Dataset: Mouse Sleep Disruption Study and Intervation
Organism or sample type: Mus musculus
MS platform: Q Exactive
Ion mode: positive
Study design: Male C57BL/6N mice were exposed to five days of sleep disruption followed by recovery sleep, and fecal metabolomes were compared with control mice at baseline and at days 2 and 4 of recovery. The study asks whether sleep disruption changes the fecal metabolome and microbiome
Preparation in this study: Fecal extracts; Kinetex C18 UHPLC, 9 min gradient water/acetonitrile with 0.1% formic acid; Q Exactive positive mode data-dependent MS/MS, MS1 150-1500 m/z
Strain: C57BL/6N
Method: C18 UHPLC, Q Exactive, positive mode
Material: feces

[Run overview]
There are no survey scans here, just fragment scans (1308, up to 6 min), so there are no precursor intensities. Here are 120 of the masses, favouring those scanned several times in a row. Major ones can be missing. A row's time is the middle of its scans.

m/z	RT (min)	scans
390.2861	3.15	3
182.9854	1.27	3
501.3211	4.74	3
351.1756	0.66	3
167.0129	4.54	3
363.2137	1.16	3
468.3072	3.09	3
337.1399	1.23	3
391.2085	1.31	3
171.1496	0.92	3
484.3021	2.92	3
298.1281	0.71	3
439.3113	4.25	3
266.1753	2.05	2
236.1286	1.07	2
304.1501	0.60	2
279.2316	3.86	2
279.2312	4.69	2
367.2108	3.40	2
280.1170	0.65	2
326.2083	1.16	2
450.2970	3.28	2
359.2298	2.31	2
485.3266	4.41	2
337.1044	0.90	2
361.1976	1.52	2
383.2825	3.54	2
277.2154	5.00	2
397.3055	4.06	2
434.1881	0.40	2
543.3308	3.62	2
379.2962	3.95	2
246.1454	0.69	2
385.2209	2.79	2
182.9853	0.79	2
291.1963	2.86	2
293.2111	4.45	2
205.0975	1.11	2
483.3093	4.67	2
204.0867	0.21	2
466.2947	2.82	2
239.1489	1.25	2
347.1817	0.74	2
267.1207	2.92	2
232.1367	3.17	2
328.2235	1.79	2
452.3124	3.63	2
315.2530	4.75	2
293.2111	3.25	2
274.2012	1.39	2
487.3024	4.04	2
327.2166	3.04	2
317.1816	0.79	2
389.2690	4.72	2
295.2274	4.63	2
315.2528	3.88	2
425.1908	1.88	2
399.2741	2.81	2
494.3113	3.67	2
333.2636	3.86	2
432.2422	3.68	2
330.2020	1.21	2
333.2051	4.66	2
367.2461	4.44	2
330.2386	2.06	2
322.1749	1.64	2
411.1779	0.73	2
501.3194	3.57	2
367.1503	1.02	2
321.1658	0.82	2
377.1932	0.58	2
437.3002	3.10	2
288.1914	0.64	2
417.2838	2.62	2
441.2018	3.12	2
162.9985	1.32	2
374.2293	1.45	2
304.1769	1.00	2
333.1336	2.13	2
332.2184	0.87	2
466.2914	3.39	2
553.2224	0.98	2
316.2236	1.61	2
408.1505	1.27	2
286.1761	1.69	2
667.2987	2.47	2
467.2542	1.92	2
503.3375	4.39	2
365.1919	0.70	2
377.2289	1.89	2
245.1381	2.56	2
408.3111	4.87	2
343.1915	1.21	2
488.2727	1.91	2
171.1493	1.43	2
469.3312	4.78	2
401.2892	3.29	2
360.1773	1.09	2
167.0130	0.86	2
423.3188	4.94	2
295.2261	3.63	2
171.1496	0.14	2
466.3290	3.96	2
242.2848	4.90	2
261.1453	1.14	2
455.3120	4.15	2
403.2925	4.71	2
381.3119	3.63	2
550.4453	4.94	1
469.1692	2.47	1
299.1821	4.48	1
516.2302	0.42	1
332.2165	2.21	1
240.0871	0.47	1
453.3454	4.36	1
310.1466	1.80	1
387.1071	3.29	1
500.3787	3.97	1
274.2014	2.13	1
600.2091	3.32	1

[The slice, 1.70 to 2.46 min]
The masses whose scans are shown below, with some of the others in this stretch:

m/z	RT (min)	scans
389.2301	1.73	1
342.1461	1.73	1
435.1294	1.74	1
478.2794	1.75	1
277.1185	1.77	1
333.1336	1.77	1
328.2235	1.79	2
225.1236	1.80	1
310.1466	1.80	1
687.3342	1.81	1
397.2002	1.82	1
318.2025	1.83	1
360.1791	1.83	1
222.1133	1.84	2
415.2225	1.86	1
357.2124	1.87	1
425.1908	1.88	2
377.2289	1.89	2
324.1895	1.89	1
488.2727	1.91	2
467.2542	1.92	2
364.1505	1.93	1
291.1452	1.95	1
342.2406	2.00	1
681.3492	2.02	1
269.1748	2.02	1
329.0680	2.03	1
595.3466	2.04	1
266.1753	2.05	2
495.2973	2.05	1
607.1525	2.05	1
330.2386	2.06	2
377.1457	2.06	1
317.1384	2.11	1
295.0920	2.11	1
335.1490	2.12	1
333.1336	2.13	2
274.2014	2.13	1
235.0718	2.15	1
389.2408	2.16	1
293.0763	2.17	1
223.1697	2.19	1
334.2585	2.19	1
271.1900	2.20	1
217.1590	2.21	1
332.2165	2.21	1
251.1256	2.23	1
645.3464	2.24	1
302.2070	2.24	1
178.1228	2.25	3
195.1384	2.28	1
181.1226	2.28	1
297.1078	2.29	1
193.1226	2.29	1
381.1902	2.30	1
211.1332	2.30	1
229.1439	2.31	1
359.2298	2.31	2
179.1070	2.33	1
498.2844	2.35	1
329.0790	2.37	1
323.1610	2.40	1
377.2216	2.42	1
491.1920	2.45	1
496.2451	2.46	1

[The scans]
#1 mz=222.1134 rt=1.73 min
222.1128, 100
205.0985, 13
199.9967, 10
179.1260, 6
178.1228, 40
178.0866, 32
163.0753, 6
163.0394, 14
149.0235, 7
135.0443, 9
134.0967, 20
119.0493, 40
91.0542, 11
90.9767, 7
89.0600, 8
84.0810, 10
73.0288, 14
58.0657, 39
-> Best ion formula, uncertain: C12H16NO3+.
Peak formulas, by exact mass: 58.0657: C3H8N+ loss of C9H8O3; 73.0288: C3H5O2+ loss of C9H11NO; 84.0810: C5H10N+ loss of C7H6O3; 91.0542: C7H7+ loss of C5H9NO3; 119.0493: C8H7O+ loss of C4H9NO2; 134.0967: C9H12N+ loss of C3H4O3; 135.0443: C8H7O2+ loss of C4H9NO; 149.0235: C8H5O3+ loss of C4H11N; 163.0394: C9H7O3+ loss of C3H9N; 163.0753: C10H11O2+ loss of C2H5NO; 178.0866: C10H12NO2+ loss of C2H4O; 178.1228: C11H16NO+ loss of CO2; 222.1128: C12H16NO3+ precursor

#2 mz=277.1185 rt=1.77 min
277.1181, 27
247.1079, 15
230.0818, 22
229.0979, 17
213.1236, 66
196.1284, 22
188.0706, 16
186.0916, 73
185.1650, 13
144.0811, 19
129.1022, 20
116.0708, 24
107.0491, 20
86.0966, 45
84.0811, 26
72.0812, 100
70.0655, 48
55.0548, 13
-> C14H17N2O4+; most likely C14H16N2O4 as [M+H]+. No structure assigned.
Peak formulas, by exact mass: 55.0548: C4H7+; 70.0655: C4H8N+; 72.0812: C4H10N+; 84.0811: C5H10N+ loss of C9H7NO4; 86.0966: C5H12N+ loss of C9H5NO4; 107.0491: C7H7O+ loss of C7H10N2O3; 116.0708: C5H10NO2+ loss of C9H7NO2; 129.1022: C6H13N2O+ loss of C8H4O3; 144.0811: C10H10N+ loss of C4H7NO4; 186.0916: C12H12NO+ loss of C2H5NO3; 188.0706: C11H10NO2+ loss of C3H7NO2; 229.0979: C13H13N2O2+ loss of CH4O2; 230.0818: C13H12NO3+ loss of CH5NO; 247.1079: C13H15N2O3+ loss of CH2O; 277.1181: C14H17N2O4+ precursor

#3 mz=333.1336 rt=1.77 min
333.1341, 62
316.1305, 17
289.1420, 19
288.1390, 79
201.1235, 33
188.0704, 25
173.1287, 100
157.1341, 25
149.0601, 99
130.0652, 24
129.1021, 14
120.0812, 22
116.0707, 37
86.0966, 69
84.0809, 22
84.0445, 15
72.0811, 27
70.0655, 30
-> Low-mass fragments fit 157.1341 C8H17N2O+, 130.0652 C9H8N+, 120.0812 C8H10N+, 116.0707 C5H10NO2+, 86.0966 C5H12N+, 84.0809 C5H10N+, 84.0445 C4H6NO+, 72.0811 C4H10N+, 70.0655 C4H8N+.

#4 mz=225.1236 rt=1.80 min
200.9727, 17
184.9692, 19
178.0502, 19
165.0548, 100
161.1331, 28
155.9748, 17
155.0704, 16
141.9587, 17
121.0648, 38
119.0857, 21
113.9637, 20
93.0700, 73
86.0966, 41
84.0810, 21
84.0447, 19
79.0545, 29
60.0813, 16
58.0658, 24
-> Best ion formula, uncertain: C11H17N2O3+.
Peak formulas, by exact mass: 58.0658: C3H8N+ loss of C8H9NO3; 60.0813: C3H10N+ loss of C8H7NO3; 79.0545: C6H7+ loss of C5H10N2O3; 84.0447: C4H6NO+ loss of C7H11NO2; 84.0810: C5H10N+ loss of C6H7NO3; 86.0966: C5H12N+ loss of C6H5NO3; 93.0700: C7H9+ loss of C4H8N2O3; 119.0857: C9H11+ loss of C2H6N2O3; 121.0648: C8H9O+ loss of C3H8N2O2; 155.0704: C8H11O3+ loss of C3H6N2; 165.0548: C9H9O3+ loss of C2H8N2

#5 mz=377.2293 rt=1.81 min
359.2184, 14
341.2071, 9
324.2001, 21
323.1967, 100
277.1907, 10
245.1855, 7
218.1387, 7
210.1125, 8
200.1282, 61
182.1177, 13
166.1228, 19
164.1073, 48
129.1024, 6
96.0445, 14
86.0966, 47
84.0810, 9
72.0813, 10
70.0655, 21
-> C17H33N2O7+; most likely C17H32N2O7 as [M+H]+. No structure assigned. Class: Carboxylic acids and derivatives.
Peak formulas, by exact mass: 70.0655: C4H8N+; 72.0813: C4H10N+; 84.0810: C5H10N+; 86.0966: C5H12N+; 96.0445: C5H6NO+; 129.1024: C6H13N2O+; 164.1073: C10H14NO+; 166.1228: C10H16NO+; 182.1177: C10H16NO2+ loss of C7H17NO5; 200.1282: C10H18NO3+ loss of C7H15NO4; 218.1387: C10H20NO4+ loss of C7H13NO3; 245.1855: C12H25N2O3+ loss of C5H8O4; 277.1907: C16H25N2O2+; 323.1967: C17H27N2O4+ loss of 3 H2O; 341.2071: C17H29N2O5+ loss of 2 H2O; 359.2184: C17H31N2O6+ loss of H2O

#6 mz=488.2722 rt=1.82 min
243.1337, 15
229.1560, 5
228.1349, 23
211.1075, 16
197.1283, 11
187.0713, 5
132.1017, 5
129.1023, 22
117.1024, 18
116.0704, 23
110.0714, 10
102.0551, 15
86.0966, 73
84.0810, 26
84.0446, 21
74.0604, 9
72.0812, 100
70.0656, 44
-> C21H38N5O8+; most likely C21H37N5O8 as [M+H]+. No structure assigned.
Peak formulas, by exact mass: 70.0656: C4H8N+; 72.0812: C4H10N+; 74.0604: C3H8NO+; 84.0446: C4H6NO+; 84.0810: C5H10N+; 86.0966: C5H12N+; 102.0551: C4H8NO2+; 110.0714: C5H8N3+; 116.0704: C5H10NO2+; 117.1024: C5H13N2O+; 129.1023: C6H13N2O+; 132.1017: C6H14NO2+; 187.0713: C7H11N2O4+; 197.1283: C10H17N2O2+; 211.1075: C10H15N2O3+; 228.1349: C10H18N3O3+; 229.1560: C11H21N2O3+; 243.1337: C11H19N2O4+
Possible structures for C21H37N5O8 [M+H]+ (probability): CC(C)CC(NC(=O)C(CCC(=O)O)NC(=O)C(CCC(N)=O)NC(=O)C(N)C(C)C)C(=O)O (in silico), p=0.09; CCC(C)C(NC(=O)C(CCC(=O)O)NC(=O)C(CCC(N)=O)NC(=O)C(N)C(C)C)C(=O)O (in silico), p=0.04; none of these, p=0.87

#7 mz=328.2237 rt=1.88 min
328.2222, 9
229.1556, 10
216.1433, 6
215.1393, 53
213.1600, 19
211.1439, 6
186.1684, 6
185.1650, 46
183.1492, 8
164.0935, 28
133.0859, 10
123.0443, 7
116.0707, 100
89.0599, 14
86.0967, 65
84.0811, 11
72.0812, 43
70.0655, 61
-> C16H30N3O4+; most likely C16H29N3O4 as [M+H]+. No structure assigned. Class: Carboxylic acids and derivatives.
Peak formulas, by exact mass: 70.0655: C4H8N+; 72.0812: C4H10N+; 84.0811: C5H10N+; 86.0967: C5H12N+; 116.0707: C5H10NO2+; 123.0443: C7H7O2+; 183.1492: C10H19N2O+ loss of C6H11NO3; 185.1650: C10H21N2O+ loss of C6H9NO3; 211.1439: C11H19N2O2+ loss of C5H11NO2; 213.1600: C11H21N2O2+ loss of C5H9NO2; 215.1393: C10H19N2O3+ loss of C6H11NO; 229.1556: C11H21N2O3+ loss of C5H9NO; 328.2222: C16H30N3O4+ precursor
Possible structures for C16H29N3O4 [M+H]+ (probability): Ile-Val-Pro, CCC(C)C(N)C(=O)NC(C(=O)N1CCCC1C(=O)O)C(C)C, p=0.14; Leu-Val-Pro, CC(C)CC(N)C(=O)NC(C(=O)N1CCCC1C(=O)O)C(C)C, p=0.06; Val-Ile-Pro, CCC(C)C(NC(=O)C(N)C(C)C)C(=O)N1CCCC1C(=O)O, p=0.06; none of these, p=0.74

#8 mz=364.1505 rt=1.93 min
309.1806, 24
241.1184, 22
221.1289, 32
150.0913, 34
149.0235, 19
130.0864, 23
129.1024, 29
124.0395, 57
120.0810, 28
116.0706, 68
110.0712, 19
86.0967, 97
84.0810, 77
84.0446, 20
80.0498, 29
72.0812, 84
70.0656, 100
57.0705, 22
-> Low-mass fragments fit 120.0810 C8H10N+, 116.0706 C5H10NO2+, 110.0712 C5H8N3+, 86.0967 C5H12N+, 84.0810 C5H10N+, 84.0446 C4H6NO+, 80.0498 C5H6N+, 72.0812 C4H10N+, 70.0656 C4H8N+, 57.0705 C4H9+. Candidate ion formulas, none certain: C17H22N3O6+, score 0.44.

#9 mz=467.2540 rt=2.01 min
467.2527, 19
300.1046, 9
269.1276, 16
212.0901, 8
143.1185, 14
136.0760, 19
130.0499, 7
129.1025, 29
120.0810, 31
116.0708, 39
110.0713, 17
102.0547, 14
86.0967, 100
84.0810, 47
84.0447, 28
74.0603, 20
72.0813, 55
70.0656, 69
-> Best ion formula, uncertain: C22H35N4O7+.
Peak formulas, by exact mass: 70.0656: C4H8N+; 72.0813: C4H10N+; 74.0603: C3H8NO+; 84.0447: C4H6NO+; 84.0810: C5H10N+; 86.0967: C5H12N+; 102.0547: C4H8NO2+; 110.0713: C5H8N3+; 116.0708: C5H10NO2+; 120.0810: C8H10N+; 129.1025: C6H13N2O+; 130.0499: C5H8NO3+; 136.0760: C8H10NO+; 143.1185: C7H15N2O+; 269.1276: C13H19NO5+•; 467.2527: C22H35N4O7+ precursor

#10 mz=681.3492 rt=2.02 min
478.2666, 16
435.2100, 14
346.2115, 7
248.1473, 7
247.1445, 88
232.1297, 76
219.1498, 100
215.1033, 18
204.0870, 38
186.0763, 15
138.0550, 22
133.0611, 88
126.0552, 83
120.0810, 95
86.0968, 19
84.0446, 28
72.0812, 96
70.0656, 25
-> C31H49N6O11+; most likely C31H48N6O11 as [M+H]+. No structure assigned. Class: Carboxylic acids and derivatives.
Peak formulas, by exact mass: 70.0656: C4H8N+; 72.0812: C4H10N+; 84.0446: C4H6NO+; 86.0968: C5H12N+; 120.0810: C8H10N+; 126.0552: C6H8NO2+; 133.0611: C4H9N2O3+; 138.0550: C7H8NO2+; 186.0763: C8H12NO4+; 219.1498: C13H19N2O+; 232.1297: C9H18N3O4+; 247.1445: C14H19N2O2+; 435.2100: C17H31N4O9+; 478.2666: C23H36N5O6+
Possible structures for C31H48N6O11 [M+H]+ (probability): CC(=O)NC1C(NC(=O)CC(NC(=O)C(NC(=O)C(NC(=O)C(N)Cc2ccccc2)C(C)C)C(C)C)C(=O)O)OC(CO)C(O)C1O (in silico), p=0.22; none of these, p=0.78

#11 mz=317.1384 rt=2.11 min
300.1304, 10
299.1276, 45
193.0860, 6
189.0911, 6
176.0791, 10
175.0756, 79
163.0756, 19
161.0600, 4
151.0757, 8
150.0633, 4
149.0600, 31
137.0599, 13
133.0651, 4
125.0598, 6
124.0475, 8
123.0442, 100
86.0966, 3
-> Ion formula C18H21O5+; adduct and structure open.
Peak formulas, by exact mass: 123.0442: C7H7O2+ loss of C11H14O3; 125.0598: C7H9O2+ loss of C11H12O3; 137.0599: C8H9O2+ loss of C10H12O3; 149.0600: C9H9O2+ loss of C9H12O3; 151.0757: C9H11O2+ loss of C9H10O3; 161.0600: C10H9O2+ loss of C8H12O3; 163.0756: C10H11O2+ loss of C8H10O3; 175.0756: C11H11O2+ loss of C7H10O3; 189.0911: C12H13O2+ loss of C6H8O3; 193.0860: C11H13O3+ loss of C7H8O2; 299.1276: C18H19O4+ loss of H2O

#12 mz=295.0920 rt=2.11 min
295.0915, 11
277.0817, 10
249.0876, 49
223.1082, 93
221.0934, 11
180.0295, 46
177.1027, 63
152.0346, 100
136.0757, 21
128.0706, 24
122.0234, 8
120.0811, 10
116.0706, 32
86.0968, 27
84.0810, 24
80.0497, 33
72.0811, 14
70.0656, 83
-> C13H15N2O6+; most likely C13H14N2O6 as [M+H]+. No structure assigned. Class: Carboxylic acids and derivatives.
Peak formulas, by exact mass: 70.0656: C4H8N+; 72.0811: C4H10N+; 80.0497: C5H6N+; 84.0810: C5H10N+; 116.0706: C5H10NO2+ loss of C8H5NO4; 120.0811: C8H10N+ loss of C5H5NO6; 122.0234: C6H4NO2+ loss of C7H11NO4; 128.0706: C6H10NO2+ loss of C7H5NO4; 136.0757: C8H10NO+ loss of C5H5NO5; 152.0346: C7H6NO3+ loss of C6H9NO3; 177.1027: C10H13N2O+ loss of C3H2O5; 180.0295: C8H6NO4+ loss of C5H9NO2; 221.0934: C11H13N2O3+ loss of C2H2O3; 223.1082: C11H15N2O3+ loss of C2O3; 249.0876: C12H13N2O4+ loss of CH2O2; 277.0817: C13H13N2O5+ loss of H2O; 295.0915: C13H15N2O6+ precursor

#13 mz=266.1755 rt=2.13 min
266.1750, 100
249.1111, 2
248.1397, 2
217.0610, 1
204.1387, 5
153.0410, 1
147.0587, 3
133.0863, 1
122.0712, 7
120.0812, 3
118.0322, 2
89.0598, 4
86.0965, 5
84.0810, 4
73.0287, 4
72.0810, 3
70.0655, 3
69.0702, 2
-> Best ion formula, uncertain: C15H24NO3+.
Peak formulas, by exact mass: 69.0702: C5H9+ loss of C10H15NO3; 70.0655: C4H8N+ loss of C11H16O3; 72.0810: C4H10N+ loss of C11H14O3; 73.0287: C3H5O2+ loss of C12H19NO; 84.0810: C5H10N+ loss of C10H14O3; 86.0965: C5H12N+ loss of C10H12O3; 120.0812: C8H10N+ loss of C7H14O3; 204.1387: C13H18NO+ loss of C2H6O2; 248.1397: C15H20O3+•; 266.1750: C15H24NO3+ precursor

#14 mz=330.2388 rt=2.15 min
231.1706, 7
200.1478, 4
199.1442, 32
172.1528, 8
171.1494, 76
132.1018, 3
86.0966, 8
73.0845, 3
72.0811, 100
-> C16H32N3O4+; most likely C16H31N3O4 as [M+H]+. No structure assigned.
Peak formulas, by exact mass: 72.0811: C4H10N+; 86.0966: C5H12N+; 171.1494: C9H19N2O+ loss of C7H13NO3; 199.1442: C10H19N2O2+ loss of C6H13NO2; 231.1706: C11H23N2O3+ loss of C5H9NO
Possible structures for C16H31N3O4 [M+H]+ (probability): Val-Val-Leu, CC(C)CC(NC(=O)C(NC(=O)C(N)C(C)C)C(C)C)C(=O)O, p=0.29; Val-Val-Ile, CCC(C)C(NC(=O)C(NC(=O)C(N)C(C)C)C(C)C)C(=O)O, p=0.18; none of these, p=0.53

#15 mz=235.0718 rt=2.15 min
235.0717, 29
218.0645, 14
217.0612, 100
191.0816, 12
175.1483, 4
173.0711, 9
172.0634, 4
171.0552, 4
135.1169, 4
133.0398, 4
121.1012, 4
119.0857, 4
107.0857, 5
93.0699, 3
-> C11H11N2O4+; most likely C11H10N2O4 as [M+H]+. No structure assigned.
Peak formulas, by exact mass: 107.0857: C8H11+ loss of C3N2O4; 119.0857: C9H11+ loss of C2N2O4; 173.0711: C10H9N2O+ loss of CH2O3; 191.0816: C10H11N2O2+ loss of CO2; 217.0612: C11H9N2O3+ loss of H2O; 235.0717: C11H11N2O4+ precursor

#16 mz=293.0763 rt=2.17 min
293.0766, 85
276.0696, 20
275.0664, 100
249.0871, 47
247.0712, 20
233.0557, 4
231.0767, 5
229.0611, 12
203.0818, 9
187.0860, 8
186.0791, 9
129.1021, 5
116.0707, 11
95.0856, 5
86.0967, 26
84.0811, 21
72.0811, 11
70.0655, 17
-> Best ion formula, uncertain: C13H13N2O6+.
Peak formulas, by exact mass: 70.0655: C4H8N+; 187.0860: C11H11N2O+ loss of C2H2O5; 203.0818: C11H11N2O2+ loss of C2H2O4; 229.0611: C12H9N2O3+ loss of CH2O2 + H2O; 231.0767: C12H11N2O3+ loss of CH2O3; 233.0557: C11H9N2O4+ loss of C2H4O2; 247.0712: C12H11N2O4+ loss of CH2O2; 249.0871: C12H13N2O4+ loss of CO2; 275.0664: C13H11N2O5+ loss of H2O; 293.0766: C13H13N2O6+ precursor

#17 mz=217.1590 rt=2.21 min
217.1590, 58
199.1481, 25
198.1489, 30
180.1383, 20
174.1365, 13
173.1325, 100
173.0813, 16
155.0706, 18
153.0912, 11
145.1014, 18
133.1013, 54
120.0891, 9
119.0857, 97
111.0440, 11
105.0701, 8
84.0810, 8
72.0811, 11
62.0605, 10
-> Ion formula C15H21O+; adduct and structure open.
Peak formulas, by exact mass: 105.0701: C8H9+ loss of C7H12O; 119.0857: C9H11+ loss of C6H10O; 133.1013: C10H13+ loss of C5H8O; 145.1014: C11H13+ loss of C4H8O; 173.1325: C13H17+ loss of C2H4O; 199.1481: C15H19+ loss of H2O; 217.1590: C15H21O+ precursor

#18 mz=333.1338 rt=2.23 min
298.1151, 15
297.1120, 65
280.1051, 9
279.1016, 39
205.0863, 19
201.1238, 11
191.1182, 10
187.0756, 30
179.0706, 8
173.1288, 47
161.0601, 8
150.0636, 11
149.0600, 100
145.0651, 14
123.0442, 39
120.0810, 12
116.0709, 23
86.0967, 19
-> Losses from the precursor: 2 H2O to 297.1120, 3 H2O to 279.1016, C6H10O4 to 187.0756. Low-mass fragments fit 120.0810 C8H10N+, 116.0709 C5H10NO2+, 86.0967 C5H12N+.

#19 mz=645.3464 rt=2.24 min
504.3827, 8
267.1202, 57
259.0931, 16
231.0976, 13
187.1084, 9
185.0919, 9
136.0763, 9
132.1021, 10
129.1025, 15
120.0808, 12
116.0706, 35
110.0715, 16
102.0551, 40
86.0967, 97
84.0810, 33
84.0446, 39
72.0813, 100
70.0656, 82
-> Best ion formula, uncertain: C28H49N6O11+. Another ion of the same compound would help confirm this.
Peak formulas, by exact mass: 70.0656: C4H8N+; 72.0813: C4H10N+; 84.0446: C4H6NO+; 84.0810: C5H10N+; 86.0967: C5H12N+; 102.0551: C4H8NO2+; 110.0715: C5H8N3+; 116.0706: C5H10NO2+; 120.0808: C8H10N+; 129.1025: C6H13N2O+; 132.1021: C6H14NO2+; 136.0763: C8H10NO+; 185.0919: C8H13N2O3+; 187.1084: C8H15N2O3+; 231.0976: C9H15N2O5+

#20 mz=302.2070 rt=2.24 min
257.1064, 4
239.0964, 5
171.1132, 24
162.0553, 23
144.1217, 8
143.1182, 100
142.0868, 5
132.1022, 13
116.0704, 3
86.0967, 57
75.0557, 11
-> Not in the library, but it fragments like ValylIsoleucine (CCC(C)C(NC(=O)C(N)C(C)C)C(=O)O) offset by +71.0371 = +C3H5NO. Formula C14H27N3O4, [M+H]+. The scaffold is a hypothesis.
Peak formulas, by exact mass: 86.0967: C5H12N+; 116.0704: C5H10NO2+ loss of C9H18N2O2; 132.1022: C6H14NO2+ loss of C8H14N2O2; 143.1182: C7H15N2O+ loss of C7H13NO3

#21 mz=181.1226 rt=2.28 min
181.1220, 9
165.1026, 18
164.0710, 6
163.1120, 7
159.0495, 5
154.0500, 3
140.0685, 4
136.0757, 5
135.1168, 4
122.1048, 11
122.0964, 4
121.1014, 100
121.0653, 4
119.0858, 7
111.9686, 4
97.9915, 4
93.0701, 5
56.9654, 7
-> Ion formula C11H17O2+; adduct and structure open. May be an in-source fragment.
Peak formulas, by exact mass: 93.0701: C7H9+ loss of C4H8O2; 119.0858: C9H11+ loss of C2H6O2; 121.1014: C9H13+ loss of C2H4O2; 163.1120: C11H15O+ loss of H2O; 181.1220: C11H17O2+ precursor

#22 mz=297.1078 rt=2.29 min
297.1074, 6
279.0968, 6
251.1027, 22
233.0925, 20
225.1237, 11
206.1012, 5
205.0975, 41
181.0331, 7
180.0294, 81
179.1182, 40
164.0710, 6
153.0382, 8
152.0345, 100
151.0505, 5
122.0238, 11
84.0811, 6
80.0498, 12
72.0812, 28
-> Ion formula C13H17N2O6+; adduct and structure open. Class: Carboxylic acids and derivatives.
Peak formulas, by exact mass: 72.0812: C4H10N+; 80.0498: C5H6N+; 84.0811: C5H10N+; 122.0238: C6H4NO2+ loss of C7H13NO4; 151.0505: C7H7N2O2+ loss of C6H10O4; 152.0345: C7H6NO3+ loss of C6H11NO3; 164.0710: C9H10NO2+ loss of C4H7NO4; 179.1182: C10H15N2O+ loss of C3H2O5; 180.0294: C8H6NO4+ loss of C5H11NO2; 205.0975: C11H13N2O2+ loss of C2H4O4; 225.1237: C11H17N2O3+ loss of C2O3; 233.0925: C12H13N2O3+ loss of CH2O2 + H2O; 251.1027: C12H15N2O4+ loss of CH2O2; 279.0968: C13H15N2O5+ loss of H2O; 297.1074: C13H17N2O6+ precursor

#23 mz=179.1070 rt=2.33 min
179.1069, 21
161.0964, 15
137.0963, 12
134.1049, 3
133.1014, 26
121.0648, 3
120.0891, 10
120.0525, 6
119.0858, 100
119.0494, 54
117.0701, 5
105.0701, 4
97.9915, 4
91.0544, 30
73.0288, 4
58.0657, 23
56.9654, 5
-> Ion formula C11H15O2+; adduct and structure open.
Peak formulas, by exact mass: 91.0544: C7H7+ loss of C4H8O2; 105.0701: C8H9+ loss of C3H6O2; 117.0701: C9H9+ loss of C2H6O2; 119.0494: C8H7O+ loss of C3H8O; 119.0858: C9H11+ loss of C2H4O2; 133.1014: C10H13+ loss of CH2O2; 137.0963: C9H13O+ loss of C2H2O; 161.0964: C11H13O+ loss of H2O; 179.1069: C11H15O2+ precursor

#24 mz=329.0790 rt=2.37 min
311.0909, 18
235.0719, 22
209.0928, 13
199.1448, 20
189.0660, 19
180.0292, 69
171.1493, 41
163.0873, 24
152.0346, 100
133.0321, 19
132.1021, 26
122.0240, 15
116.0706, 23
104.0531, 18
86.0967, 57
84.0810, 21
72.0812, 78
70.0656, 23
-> Low-mass fragments fit 116.0706 C5H10NO2+, 86.0967 C5H12N+, 84.0810 C5H10N+, 72.0812 C4H10N+, 70.0656 C4H8N+.

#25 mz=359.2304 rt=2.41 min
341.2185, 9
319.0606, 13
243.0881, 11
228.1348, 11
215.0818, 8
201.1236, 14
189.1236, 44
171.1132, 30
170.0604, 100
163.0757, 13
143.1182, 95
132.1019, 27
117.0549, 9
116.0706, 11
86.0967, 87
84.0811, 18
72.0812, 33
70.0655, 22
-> C16H31N4O5+; most likely C16H30N4O5 as [M+H]+. No structure assigned. Class: Polypeptides. A better scan would help confirm this.
Peak formulas, by exact mass: 70.0655: C4H8N+; 72.0812: C4H10N+; 84.0811: C5H10N+; 86.0967: C5H12N+; 116.0706: C5H10NO2+; 117.0549: C5H9O3+; 132.1019: C6H14NO2+; 143.1182: C7H15N2O+; 163.0757: C10H11O2+; 170.0604: C11H8NO+; 171.1132: C8H15N2O2+ loss of C8H16N2O3; 189.1236: C8H17N2O3+ loss of C8H14N2O2; 201.1236: C9H17N2O3+ loss of C7H14N2O2; 228.1348: C10H18N3O3+ loss of C6H13NO2; 341.2185: C16H29N4O4+ loss of H2O

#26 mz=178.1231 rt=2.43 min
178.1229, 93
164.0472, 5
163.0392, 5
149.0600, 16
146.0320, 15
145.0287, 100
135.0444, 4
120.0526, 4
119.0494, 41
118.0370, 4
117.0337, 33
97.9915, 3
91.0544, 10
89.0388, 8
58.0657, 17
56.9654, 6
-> C11H16NO+; most likely C11H16NO as [M]+. No structure assigned.

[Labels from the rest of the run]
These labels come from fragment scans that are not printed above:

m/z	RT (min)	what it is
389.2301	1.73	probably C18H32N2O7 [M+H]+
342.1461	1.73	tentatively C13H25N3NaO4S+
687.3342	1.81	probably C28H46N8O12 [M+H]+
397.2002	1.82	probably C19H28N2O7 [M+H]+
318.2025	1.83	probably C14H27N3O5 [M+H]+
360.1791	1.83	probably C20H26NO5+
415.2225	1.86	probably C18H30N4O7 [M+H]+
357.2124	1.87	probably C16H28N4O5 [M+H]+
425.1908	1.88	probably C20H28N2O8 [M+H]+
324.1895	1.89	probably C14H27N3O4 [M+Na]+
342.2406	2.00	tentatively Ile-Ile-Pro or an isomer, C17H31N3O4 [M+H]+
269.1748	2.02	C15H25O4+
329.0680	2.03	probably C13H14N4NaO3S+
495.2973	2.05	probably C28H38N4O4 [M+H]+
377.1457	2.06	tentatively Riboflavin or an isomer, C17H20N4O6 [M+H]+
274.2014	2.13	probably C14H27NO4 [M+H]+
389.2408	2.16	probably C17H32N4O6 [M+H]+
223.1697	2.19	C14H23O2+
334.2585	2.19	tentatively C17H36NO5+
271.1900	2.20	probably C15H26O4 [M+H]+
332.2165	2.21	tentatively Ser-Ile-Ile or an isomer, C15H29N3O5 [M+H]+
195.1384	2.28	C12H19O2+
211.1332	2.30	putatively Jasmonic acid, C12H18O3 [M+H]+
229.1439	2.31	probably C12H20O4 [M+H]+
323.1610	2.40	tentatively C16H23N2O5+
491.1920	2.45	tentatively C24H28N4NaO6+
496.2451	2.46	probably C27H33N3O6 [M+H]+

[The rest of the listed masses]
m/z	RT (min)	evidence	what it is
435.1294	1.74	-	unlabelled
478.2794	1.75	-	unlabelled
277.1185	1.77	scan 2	probably C14H16N2O4 [M+H]+
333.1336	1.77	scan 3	unlabelled
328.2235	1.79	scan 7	probably C16H29N3O4 [M+H]+
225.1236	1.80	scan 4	tentatively C11H17N2O3+
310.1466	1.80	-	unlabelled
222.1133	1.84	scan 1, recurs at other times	tentatively C12H16NO3+ (perhaps background, or a peak's tail)
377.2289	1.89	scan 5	probably C17H32N2O7 [M+H]+
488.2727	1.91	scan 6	probably C21H37N5O8 [M+H]+
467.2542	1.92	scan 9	tentatively C22H35N4O7+
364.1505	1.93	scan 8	unlabelled
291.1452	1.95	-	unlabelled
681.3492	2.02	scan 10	probably C31H48N6O11 [M+H]+
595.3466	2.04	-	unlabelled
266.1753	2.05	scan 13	tentatively C15H24NO3+
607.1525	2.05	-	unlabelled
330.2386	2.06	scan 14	probably C16H31N3O4 [M+H]+
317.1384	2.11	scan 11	C18H21O5+
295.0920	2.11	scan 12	probably C13H14N2O6 [M+H]+
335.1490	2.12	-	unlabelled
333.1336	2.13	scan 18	unlabelled
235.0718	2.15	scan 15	probably C11H10N2O4 [M+H]+
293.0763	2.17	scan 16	tentatively C13H13N2O6+
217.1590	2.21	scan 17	C15H21O+
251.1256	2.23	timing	probably [M+Na]+ of the molecule that gives 229.1439 (C12H20O4)
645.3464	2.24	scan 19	tentatively C28H49N6O11+
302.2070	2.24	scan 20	probably C14H27N3O4 [M+H]+
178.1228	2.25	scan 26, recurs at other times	probably C11H16NO [M]+ (perhaps background, or a peak's tail)
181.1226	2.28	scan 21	probably C11H17O2+
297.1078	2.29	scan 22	C13H17N2O6+
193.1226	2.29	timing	probably [M+H-H2O]+ of the molecule that gives 211.1332 (putatively Jasmonic acid)
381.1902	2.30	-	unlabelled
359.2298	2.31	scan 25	probably C16H30N4O5 [M+H]+
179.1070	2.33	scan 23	C11H15O2+
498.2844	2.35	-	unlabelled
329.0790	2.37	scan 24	unlabelled
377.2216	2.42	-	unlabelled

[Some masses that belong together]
- At 2.30 min, 2 masses probably come from one molecule, putatively Jasmonic acid (C12H18O3): 211.1332 [M+H]+ and 193.1226 [M+H-H2O]+.
- At 2.31 min, 2 masses probably come from one molecule, C12H20O4: 229.1439 [M+H]+ and 251.1256 [M+Na]+.